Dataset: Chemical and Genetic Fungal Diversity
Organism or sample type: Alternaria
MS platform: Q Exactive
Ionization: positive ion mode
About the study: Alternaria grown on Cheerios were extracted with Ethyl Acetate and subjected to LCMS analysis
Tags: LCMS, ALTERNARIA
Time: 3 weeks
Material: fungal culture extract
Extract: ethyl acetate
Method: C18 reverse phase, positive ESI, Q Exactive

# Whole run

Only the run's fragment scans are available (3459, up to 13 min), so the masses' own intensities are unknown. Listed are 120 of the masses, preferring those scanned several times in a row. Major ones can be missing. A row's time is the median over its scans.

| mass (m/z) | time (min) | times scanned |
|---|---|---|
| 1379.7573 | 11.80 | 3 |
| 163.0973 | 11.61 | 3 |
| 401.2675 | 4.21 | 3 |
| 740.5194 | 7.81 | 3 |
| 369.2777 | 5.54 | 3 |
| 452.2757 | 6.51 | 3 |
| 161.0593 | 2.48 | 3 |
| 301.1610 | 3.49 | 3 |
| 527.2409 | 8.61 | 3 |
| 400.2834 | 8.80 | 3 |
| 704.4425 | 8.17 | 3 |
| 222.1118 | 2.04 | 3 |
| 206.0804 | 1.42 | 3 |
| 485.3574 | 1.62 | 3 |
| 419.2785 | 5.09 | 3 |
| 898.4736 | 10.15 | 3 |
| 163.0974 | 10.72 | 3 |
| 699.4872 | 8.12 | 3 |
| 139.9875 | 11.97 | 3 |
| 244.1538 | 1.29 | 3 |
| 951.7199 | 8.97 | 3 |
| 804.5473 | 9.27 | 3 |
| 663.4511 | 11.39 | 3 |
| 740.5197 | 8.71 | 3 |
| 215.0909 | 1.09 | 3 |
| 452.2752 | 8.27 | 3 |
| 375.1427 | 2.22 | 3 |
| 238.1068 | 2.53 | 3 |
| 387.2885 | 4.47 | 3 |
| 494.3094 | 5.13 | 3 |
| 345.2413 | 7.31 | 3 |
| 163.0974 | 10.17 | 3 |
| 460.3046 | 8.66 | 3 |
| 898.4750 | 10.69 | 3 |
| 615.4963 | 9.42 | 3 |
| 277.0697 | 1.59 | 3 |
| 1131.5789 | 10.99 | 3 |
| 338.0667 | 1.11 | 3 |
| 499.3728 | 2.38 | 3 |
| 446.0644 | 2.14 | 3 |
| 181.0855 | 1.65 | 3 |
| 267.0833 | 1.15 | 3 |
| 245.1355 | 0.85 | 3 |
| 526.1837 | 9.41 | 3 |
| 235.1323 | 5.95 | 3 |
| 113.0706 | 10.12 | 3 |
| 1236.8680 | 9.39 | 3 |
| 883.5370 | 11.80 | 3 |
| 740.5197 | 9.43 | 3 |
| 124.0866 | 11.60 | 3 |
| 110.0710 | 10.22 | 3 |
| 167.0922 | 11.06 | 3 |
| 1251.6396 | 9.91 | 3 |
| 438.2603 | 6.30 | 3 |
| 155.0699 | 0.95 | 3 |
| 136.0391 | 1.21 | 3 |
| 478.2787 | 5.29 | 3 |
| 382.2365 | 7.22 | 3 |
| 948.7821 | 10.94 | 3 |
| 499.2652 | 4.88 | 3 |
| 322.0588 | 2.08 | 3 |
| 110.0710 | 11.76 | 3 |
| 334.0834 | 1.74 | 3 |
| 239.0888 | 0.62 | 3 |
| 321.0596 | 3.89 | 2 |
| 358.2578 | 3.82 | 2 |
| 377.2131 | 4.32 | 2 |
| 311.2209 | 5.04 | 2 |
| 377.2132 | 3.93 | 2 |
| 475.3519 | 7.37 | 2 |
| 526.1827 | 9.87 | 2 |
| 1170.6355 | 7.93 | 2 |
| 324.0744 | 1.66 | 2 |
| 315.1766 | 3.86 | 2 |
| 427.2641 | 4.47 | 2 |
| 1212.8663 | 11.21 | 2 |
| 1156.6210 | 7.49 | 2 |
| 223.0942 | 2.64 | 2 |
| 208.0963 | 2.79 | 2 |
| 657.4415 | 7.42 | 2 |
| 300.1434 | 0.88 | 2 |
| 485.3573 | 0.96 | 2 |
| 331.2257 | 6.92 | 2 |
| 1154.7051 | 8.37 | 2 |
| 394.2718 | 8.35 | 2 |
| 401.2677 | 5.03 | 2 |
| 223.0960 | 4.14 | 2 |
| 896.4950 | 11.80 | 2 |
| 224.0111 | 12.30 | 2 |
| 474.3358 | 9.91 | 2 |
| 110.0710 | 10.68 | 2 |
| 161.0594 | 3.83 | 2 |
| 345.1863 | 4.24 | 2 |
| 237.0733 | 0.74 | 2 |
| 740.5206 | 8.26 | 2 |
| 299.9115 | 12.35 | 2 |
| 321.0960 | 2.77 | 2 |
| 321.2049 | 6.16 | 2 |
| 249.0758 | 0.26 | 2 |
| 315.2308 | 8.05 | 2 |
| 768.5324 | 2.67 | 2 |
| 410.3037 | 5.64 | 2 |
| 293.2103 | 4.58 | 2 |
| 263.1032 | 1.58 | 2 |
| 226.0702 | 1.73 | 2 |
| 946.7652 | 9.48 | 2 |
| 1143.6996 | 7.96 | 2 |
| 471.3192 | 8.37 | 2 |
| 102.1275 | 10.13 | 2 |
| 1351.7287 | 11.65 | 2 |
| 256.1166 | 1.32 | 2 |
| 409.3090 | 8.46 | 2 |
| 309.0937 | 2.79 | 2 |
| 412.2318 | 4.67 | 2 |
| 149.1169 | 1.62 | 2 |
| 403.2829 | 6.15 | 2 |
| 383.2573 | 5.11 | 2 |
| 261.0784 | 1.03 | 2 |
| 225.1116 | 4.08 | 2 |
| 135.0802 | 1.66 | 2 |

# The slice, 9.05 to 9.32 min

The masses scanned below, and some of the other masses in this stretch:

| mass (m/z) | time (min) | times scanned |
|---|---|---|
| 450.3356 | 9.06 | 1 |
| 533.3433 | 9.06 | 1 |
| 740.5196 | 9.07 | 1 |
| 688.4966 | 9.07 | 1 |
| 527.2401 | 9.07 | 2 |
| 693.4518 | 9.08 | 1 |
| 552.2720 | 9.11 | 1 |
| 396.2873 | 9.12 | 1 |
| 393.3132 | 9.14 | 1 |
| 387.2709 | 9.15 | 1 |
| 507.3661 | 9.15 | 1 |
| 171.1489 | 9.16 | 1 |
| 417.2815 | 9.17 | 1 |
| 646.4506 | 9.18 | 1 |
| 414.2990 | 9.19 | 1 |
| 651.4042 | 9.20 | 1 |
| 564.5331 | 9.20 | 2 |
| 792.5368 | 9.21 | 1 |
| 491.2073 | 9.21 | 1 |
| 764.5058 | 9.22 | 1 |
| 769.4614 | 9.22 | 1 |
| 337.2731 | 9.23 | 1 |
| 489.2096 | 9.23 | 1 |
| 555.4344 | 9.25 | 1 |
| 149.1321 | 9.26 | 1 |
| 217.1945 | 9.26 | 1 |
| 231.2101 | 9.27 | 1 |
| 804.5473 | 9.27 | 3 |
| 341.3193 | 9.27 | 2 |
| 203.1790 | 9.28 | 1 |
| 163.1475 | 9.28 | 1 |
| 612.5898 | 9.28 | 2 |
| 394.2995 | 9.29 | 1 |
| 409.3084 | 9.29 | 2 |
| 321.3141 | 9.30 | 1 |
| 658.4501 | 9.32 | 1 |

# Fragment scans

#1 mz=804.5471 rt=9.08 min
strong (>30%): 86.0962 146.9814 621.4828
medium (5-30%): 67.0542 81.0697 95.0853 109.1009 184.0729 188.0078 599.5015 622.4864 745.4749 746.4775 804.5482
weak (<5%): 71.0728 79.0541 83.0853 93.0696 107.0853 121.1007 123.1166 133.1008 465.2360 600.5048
Tentatively the lipid PC 36:4 (C44H80NO8P, [M+Na]+). Estimated probability 0.60.
Fragment ions: 804.5482 C44H80NNaO8P+ (precursor); 745.4749 C41H71NaO8P+ (C3H9N lost); 188.0078 C4H8NNaO4P+; 146.9814 C2H5NaO4P+; 109.1009 C8H13+; 95.0853 C7H11+; 86.0962 C5H12N+; 81.0697 C6H9+; 67.0542 C5H7+

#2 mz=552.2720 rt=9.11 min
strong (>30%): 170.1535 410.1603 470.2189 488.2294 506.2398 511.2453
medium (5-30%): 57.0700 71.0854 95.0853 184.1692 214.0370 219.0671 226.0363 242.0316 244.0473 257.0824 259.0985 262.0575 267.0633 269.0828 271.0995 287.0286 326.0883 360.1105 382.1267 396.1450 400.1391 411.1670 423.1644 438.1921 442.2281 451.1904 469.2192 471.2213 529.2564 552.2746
By mass alone: 170.1535 C10H20NO+, 95.0853 C7H11+, 71.0854 C5H11+, 57.0700 C4H9+. No confident formula. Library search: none.

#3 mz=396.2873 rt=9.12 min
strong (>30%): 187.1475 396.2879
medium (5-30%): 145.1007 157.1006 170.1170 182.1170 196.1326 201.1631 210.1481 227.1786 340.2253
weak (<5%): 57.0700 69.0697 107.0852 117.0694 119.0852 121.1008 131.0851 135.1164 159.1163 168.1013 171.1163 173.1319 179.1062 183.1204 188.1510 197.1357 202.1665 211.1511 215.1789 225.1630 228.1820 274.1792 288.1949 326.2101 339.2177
Losses from the precursor: C4H8 to 340.2253. By mass alone: 173.1319 C13H17+, 171.1163 C13H15+, 170.1170 C9H16NO2+, 159.1163 C12H15+, 157.1006 C12H13+, 145.1007 C11H13+, 131.0851 C10H11+, 119.0852 C9H11+, 117.0694 C9H9+, 69.0697 C5H9+, 57.0700 C4H9+. Tentative formulas, best first: C26H38NO2+ 0.35. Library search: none.

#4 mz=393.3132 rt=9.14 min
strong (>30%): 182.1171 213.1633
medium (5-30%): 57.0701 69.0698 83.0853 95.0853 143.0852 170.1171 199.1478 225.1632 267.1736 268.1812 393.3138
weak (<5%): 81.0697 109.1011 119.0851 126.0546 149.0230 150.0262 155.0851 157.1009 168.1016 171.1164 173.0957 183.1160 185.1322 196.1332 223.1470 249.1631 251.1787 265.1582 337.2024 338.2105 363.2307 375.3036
Ion formula C28H41O+; adduct and structure open. This scan alone may not settle the call. Much of the strong signal is not assigned to this ion.

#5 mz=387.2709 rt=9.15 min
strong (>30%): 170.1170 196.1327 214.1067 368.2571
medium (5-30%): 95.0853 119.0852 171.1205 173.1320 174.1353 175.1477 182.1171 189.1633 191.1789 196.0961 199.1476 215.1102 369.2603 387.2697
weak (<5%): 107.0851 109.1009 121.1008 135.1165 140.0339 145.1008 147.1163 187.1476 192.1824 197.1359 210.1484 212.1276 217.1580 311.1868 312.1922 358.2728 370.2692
C24H36NO3+; most likely C24H35NO3 as [M+H]+. No structure assigned. What was isolated is the M+1 isotope of that ion. Estimated probability 0.85.

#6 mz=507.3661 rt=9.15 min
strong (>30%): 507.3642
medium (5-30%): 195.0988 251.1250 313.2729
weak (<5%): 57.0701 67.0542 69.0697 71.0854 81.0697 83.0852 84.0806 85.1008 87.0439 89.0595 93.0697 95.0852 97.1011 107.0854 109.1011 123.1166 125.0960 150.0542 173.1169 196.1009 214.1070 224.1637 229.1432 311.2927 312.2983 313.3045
Tentative composition C28H52NaO6+.
Fragment ions: 507.3642 C28H52NaO6+ (precursor); 313.2729 C19H37O3+; 311.2927 C20H39O2+; 251.1250 C12H20NaO4+; 229.1432 C12H21O4+; 195.0988 C9H16NaO3+; 109.1011 C8H13+; 97.1011 C7H13+; 95.0852 C7H11+; 87.0439 C4H7O2+; 85.1008 C6H13+; 83.0852 C6H11+; 81.0697 C6H9+; 71.0854 C5H11+; 69.0697 C5H9+; 67.0542 C5H7+; 57.0701 C4H9+

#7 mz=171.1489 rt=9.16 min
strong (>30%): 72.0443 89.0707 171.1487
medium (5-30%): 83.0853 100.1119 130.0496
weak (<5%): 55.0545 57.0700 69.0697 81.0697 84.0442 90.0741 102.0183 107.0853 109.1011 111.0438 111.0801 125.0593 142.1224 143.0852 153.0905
Tentatively 3-Cyclohexyl-1,1-dimethylurea, CN(C)C(=O)NC1CCCCC1 (C9H18N2O, [M+H]+). Estimated probability 0.64.
Fragment ions: 171.1487 C9H19N2O+ (precursor); 109.1011 C8H13+ (CH6N2O lost); 100.1119 C6H14N+ (C3H5NO lost); 89.0707 C3H9N2O+ (C6H10 lost); 84.0442 C4H6NO+ (C5H13N lost); 83.0853 C6H11+ (C3H8N2O lost); 72.0443 C3H6NO+ (C6H13N lost); 55.0545 C4H7+
Ranked candidates for C9H18N2O [M+H]+: 3-Cyclohexyl-1,1-dimethylurea, CN(C)C(=O)NC1CCCCC1, p=0.64; something else, p=0.36

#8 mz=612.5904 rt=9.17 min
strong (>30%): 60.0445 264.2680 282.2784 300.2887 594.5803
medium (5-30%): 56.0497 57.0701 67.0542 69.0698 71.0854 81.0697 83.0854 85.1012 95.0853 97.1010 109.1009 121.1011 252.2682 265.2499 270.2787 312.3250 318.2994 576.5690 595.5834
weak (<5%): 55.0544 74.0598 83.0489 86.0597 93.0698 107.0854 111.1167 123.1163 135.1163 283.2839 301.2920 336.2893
Tentatively the lipid Cer 38:0;O3 (C38H77NO4, [M+H]+). Estimated probability 0.68.
Fragment ions: 594.5803 C38H76NO3+ (H2O lost); 576.5690 C38H74NO2+ (2 H2O lost); 318.2994 C18H40NO3+; 312.3250 C20H42NO+; 300.2887 C18H38NO2+; 282.2784 C18H36NO+; 270.2787 C17H36NO+; 264.2680 C18H34N+; 252.2682 C17H34N+; 121.1011 C9H13+; 109.1009 C8H13+; 97.1010 C7H13+; 95.0853 C7H11+; 93.0698 C7H9+; 85.1012 C6H13+; 83.0854 C6H11+; 81.0697 C6H9+; 71.0854 C5H11+; 69.0698 C5H9+; 67.0542 C5H7+; 60.0445 C2H6NO+; 57.0701 C4H9+; 56.0497 C3H6N+

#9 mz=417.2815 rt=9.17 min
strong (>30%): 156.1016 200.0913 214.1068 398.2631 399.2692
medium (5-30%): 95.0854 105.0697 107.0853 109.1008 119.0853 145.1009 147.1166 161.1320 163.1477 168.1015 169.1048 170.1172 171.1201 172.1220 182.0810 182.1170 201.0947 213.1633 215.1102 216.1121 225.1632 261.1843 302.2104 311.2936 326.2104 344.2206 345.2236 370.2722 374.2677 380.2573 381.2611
C25H38NO4+; most likely C25H37NO4 as [M+H]+. No structure assigned. What was isolated is the M+1 isotope of that ion. Estimated probability 0.85.

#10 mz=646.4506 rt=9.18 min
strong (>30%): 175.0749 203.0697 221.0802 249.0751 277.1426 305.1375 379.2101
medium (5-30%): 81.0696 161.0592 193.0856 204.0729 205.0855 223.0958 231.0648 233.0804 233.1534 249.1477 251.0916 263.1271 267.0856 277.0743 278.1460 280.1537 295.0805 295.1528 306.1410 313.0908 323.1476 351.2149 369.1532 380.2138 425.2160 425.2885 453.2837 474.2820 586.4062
Tentative composition C34H64NO10+. Another ion of the same compound would help confirm this. Estimated probability 0.56.
Fragment ions: 425.2885 C24H41O6+; 351.2149 C20H31O5+; 323.1476 C17H23O6+; 313.0908 C14H17O8+; 305.1375 C17H21O5+; 295.1528 C16H23O5+; 295.0805 C14H15O7+; 280.1537 C15H22NO4+; 277.1426 C16H21O4+; 267.0856 C13H15O6+; 263.1271 C15H19O4+; 251.0916 C13H15O5+; 249.1477 C15H21O3+; 249.0751 C13H13O5+; 233.1534 C15H21O2+; 233.0804 C13H13O4+; 231.0648 C13H11O4+; 223.0958 C12H15O4+; 221.0802 C12H13O4+; 205.0855 C12H13O3+; 203.0697 C12H11O3+; 193.0856 C11H13O3+; 175.0749 C11H11O2+; 161.0592 C10H9O2+; 81.0696 C6H9+

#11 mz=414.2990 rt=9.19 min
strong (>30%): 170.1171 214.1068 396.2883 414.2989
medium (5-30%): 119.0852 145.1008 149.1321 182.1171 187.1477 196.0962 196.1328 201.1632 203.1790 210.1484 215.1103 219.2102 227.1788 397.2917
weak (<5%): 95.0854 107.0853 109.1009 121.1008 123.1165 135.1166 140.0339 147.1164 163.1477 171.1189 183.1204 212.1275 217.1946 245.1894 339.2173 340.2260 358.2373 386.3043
C26H40NO3+; most likely C26H39NO3 as [M+H]+. No structure assigned. Estimated probability 0.99.
Fragment ions: 414.2989 C26H40NO3+ (precursor); 396.2883 C26H38NO2+ (H2O lost); 386.3043 C25H40NO2+ (CO lost); 340.2260 C22H30NO2+ (C4H10O lost); 227.1788 C17H23+; 219.2102 C16H27+; 212.1275 C11H18NO3+; 210.1484 C12H20NO2+; 203.1790 C15H23+; 201.1632 C15H21+; 196.1328 C11H18NO2+; 196.0962 C10H14NO3+; 187.1477 C14H19+; 182.1171 C10H16NO2+; 170.1171 C9H16NO2+; 163.1477 C12H19+; 149.1321 C11H17+; 145.1008 C11H13+; 123.1165 C9H15+; 119.0852 C9H11+; 95.0854 C7H11+
Ranked candidates for C26H39NO3 [M+H]+: CC=C(C)C1C=CC2CC(C)CC(C)C2C1C(O)=C1C(=O)C(C(C)CC)N(C)C1=O, p=0.28; Trichobotrysin E, CC=C(C)C1C(C)=CC2CCCC(C)C2C1C(O)=C1C(=O)C(C(C)CC)N(C)C1=O, p=0.17; something else, p=0.55

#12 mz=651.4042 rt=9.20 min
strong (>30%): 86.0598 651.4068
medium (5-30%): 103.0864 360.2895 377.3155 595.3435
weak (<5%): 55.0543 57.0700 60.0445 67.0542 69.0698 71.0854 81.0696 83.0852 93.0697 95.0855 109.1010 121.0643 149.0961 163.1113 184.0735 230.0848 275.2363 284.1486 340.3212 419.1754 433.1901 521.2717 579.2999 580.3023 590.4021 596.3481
Losses from the precursor: C4H8 to 595.3435. By mass alone: 163.1113 C11H15O+, 149.0961 C10H13O+, 103.0864 C4H11N2O+, 95.0855 C7H11+, 86.0598 C4H8NO+, 81.0696 C6H9+, 69.0698 C5H9+, 57.0700 C4H9+. No confident formula. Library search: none.

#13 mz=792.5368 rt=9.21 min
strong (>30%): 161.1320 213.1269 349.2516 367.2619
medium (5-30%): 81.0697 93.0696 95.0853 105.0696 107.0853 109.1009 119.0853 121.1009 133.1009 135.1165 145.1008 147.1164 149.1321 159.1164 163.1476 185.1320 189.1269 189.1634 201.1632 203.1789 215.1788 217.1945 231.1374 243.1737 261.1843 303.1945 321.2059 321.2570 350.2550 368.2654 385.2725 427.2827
By mass alone: 163.1476 C12H19+, 161.1320 C12H17+, 159.1164 C12H15+, 149.1321 C11H17+, 147.1164 C11H15+, 145.1008 C11H13+, 135.1165 C10H15+, 133.1009 C10H13+, 121.1009 C9H13+, 119.0853 C9H11+, 109.1009 C8H13+, 107.0853 C8H11+, 105.0696 C8H9+, 95.0853 C7H11+, 93.0696 C7H9+, 81.0697 C6H9+. No confident formula. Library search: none.

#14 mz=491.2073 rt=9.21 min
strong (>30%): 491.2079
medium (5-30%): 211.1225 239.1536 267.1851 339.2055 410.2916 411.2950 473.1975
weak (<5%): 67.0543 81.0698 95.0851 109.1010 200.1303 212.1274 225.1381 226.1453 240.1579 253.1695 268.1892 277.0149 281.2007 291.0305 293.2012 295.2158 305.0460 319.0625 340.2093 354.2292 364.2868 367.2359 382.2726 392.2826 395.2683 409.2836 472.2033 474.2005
Losses from the precursor: H2O to 473.1975. By mass alone: 109.1010 C8H13+, 95.0851 C7H11+, 81.0698 C6H9+, 67.0543 C5H7+. No confident formula. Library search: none.

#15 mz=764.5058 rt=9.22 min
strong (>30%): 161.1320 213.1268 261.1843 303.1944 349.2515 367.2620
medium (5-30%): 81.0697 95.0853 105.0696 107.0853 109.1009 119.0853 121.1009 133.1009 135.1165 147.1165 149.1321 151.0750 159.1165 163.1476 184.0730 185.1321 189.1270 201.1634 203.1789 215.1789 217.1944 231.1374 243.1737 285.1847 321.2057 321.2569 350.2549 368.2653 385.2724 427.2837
By mass alone: 163.1476 C12H19+, 161.1320 C12H17+, 159.1165 C12H15+, 149.1321 C11H17+, 147.1165 C11H15+, 135.1165 C10H15+, 133.1009 C10H13+, 121.1009 C9H13+, 119.0853 C9H11+, 109.1009 C8H13+, 107.0853 C8H11+, 105.0696 C8H9+, 95.0853 C7H11+, 81.0697 C6H9+. No confident formula. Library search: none.

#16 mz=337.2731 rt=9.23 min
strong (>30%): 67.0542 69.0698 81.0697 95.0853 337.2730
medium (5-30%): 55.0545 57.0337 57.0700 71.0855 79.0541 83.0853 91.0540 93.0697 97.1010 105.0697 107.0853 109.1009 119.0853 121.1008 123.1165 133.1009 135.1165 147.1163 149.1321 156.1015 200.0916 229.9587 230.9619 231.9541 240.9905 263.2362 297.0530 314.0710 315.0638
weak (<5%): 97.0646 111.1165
Tentatively the lipid MG 18:2 (C21H38O4, [M+H-H2O]+). Estimated probability 0.69.
Fragment ions: 337.2730 C21H37O3+ (precursor); 263.2362 C18H31O+ (C3H6O2 lost); 149.1321 C11H17+; 147.1163 C11H15+; 135.1165 C10H15+; 133.1009 C10H13+; 123.1165 C9H15+; 121.1008 C9H13+; 119.0853 C9H11+; 111.1165 C8H15+; 109.1009 C8H13+; 107.0853 C8H11+; 105.0697 C8H9+; 97.1010 C7H13+; 97.0646 C6H9O+; 95.0853 C7H11+; 93.0697 C7H9+; 91.0540 C7H7+; 83.0853 C6H11+; 81.0697 C6H9+; 79.0541 C6H7+; 71.0855 C5H11+; 69.0698 C5H9+; 67.0542 C5H7+; 57.0700 C4H9+; 57.0337 C3H5O+; 55.0545 C4H7+

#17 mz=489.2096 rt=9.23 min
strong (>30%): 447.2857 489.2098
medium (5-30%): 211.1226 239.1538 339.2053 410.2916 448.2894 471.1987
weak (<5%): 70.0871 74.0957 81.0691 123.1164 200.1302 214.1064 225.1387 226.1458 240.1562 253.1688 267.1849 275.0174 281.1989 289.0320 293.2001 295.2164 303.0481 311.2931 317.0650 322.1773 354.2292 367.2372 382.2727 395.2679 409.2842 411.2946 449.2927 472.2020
Tentative composition C26H38BrN2O2+.

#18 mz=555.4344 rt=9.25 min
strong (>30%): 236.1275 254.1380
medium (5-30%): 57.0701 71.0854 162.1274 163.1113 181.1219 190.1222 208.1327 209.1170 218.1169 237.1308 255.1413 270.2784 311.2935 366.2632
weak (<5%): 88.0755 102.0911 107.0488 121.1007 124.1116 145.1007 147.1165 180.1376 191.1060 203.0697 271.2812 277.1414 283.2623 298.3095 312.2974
Tentative composition C31H59N2O6+. Estimated probability 0.57.
Fragment ions: 366.2632 C21H36NO4+; 311.2935 C20H39O2+; 270.2784 C17H36NO+; 254.1380 C13H20NO4+; 236.1275 C13H18NO3+; 218.1169 C13H16NO2+; 209.1170 C12H17O3+; 208.1327 C12H18NO2+; 190.1222 C12H16NO+; 181.1219 C11H17O2+; 163.1113 C11H15O+; 162.1274 C11H16N+; 107.0488 C7H7O+; 71.0854 C5H11+; 57.0701 C4H9+

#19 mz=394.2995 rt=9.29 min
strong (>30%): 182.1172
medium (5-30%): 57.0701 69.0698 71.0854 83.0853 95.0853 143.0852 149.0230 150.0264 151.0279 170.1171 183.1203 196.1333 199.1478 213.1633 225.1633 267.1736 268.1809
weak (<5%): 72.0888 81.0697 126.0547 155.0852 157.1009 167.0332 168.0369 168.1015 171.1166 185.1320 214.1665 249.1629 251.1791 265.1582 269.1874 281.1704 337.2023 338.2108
By mass alone: 170.1171 C9H16NO2+, 143.0852 C11H11+, 95.0853 C7H11+, 83.0853 C6H11+, 71.0854 C5H11+, 69.0698 C5H9+, 57.0701 C4H9+. No confident formula. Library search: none.

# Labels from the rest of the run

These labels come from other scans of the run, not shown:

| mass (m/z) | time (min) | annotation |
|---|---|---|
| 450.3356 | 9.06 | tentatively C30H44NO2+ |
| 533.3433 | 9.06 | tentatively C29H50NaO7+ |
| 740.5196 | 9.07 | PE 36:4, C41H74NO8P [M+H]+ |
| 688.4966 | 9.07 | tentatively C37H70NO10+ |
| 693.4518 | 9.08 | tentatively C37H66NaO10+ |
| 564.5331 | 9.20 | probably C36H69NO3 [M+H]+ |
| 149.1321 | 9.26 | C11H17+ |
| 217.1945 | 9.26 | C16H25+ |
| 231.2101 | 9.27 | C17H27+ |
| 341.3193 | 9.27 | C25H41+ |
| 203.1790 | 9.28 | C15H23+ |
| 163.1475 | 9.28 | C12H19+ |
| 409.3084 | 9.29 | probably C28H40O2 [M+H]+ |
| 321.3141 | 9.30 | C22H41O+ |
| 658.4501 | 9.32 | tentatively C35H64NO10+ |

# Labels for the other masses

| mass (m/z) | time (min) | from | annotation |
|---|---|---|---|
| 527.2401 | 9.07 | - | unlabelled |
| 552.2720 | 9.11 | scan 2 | unlabelled |
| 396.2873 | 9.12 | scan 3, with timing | probably [M+H-H2O]+ of the molecule that gives 414.2990 (C26H39NO3) |
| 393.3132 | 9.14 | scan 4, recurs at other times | probably C28H41O+ (the spectrum may be mixed) (perhaps background, or a peak's tail) |
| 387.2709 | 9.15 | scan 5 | perhaps an isotope peak of C24H36NO3+ |
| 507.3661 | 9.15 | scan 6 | tentatively C28H52NaO6+ |
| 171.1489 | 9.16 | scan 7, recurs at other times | tentatively 3-Cyclohexyl-1,1-dimethylurea, C9H18N2O [M+H]+ (perhaps background, or a peak's tail) |
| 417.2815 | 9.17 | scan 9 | perhaps an isotope peak of C25H38NO4+ |
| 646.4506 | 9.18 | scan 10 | tentatively C34H64NO10+ |
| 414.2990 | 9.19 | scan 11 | probably C26H39NO3 [M+H]+ |
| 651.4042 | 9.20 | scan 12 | unlabelled |
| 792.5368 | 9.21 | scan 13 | unlabelled |
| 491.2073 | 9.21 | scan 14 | unlabelled |
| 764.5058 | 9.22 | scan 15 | unlabelled |
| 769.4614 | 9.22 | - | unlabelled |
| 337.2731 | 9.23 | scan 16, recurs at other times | tentatively MG 18:2, C21H38O4 [M+H-H2O]+ (perhaps background, or a peak's tail) |
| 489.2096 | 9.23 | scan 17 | tentatively C26H38BrN2O2+ |
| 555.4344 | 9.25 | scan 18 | tentatively C31H59N2O6+ |
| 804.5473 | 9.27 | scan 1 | tentatively PC 36:4, C44H80NO8P [M+Na]+ |
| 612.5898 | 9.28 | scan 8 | tentatively Cer 38:0;O3, C38H77NO4 [M+H]+ |
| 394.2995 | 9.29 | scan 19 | unlabelled |

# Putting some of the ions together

- At 9.19 min, 2 masses probably come from one molecule, C26H39NO3: 414.2990 [M+H]+ and 396.2873 [M+H-H2O]+.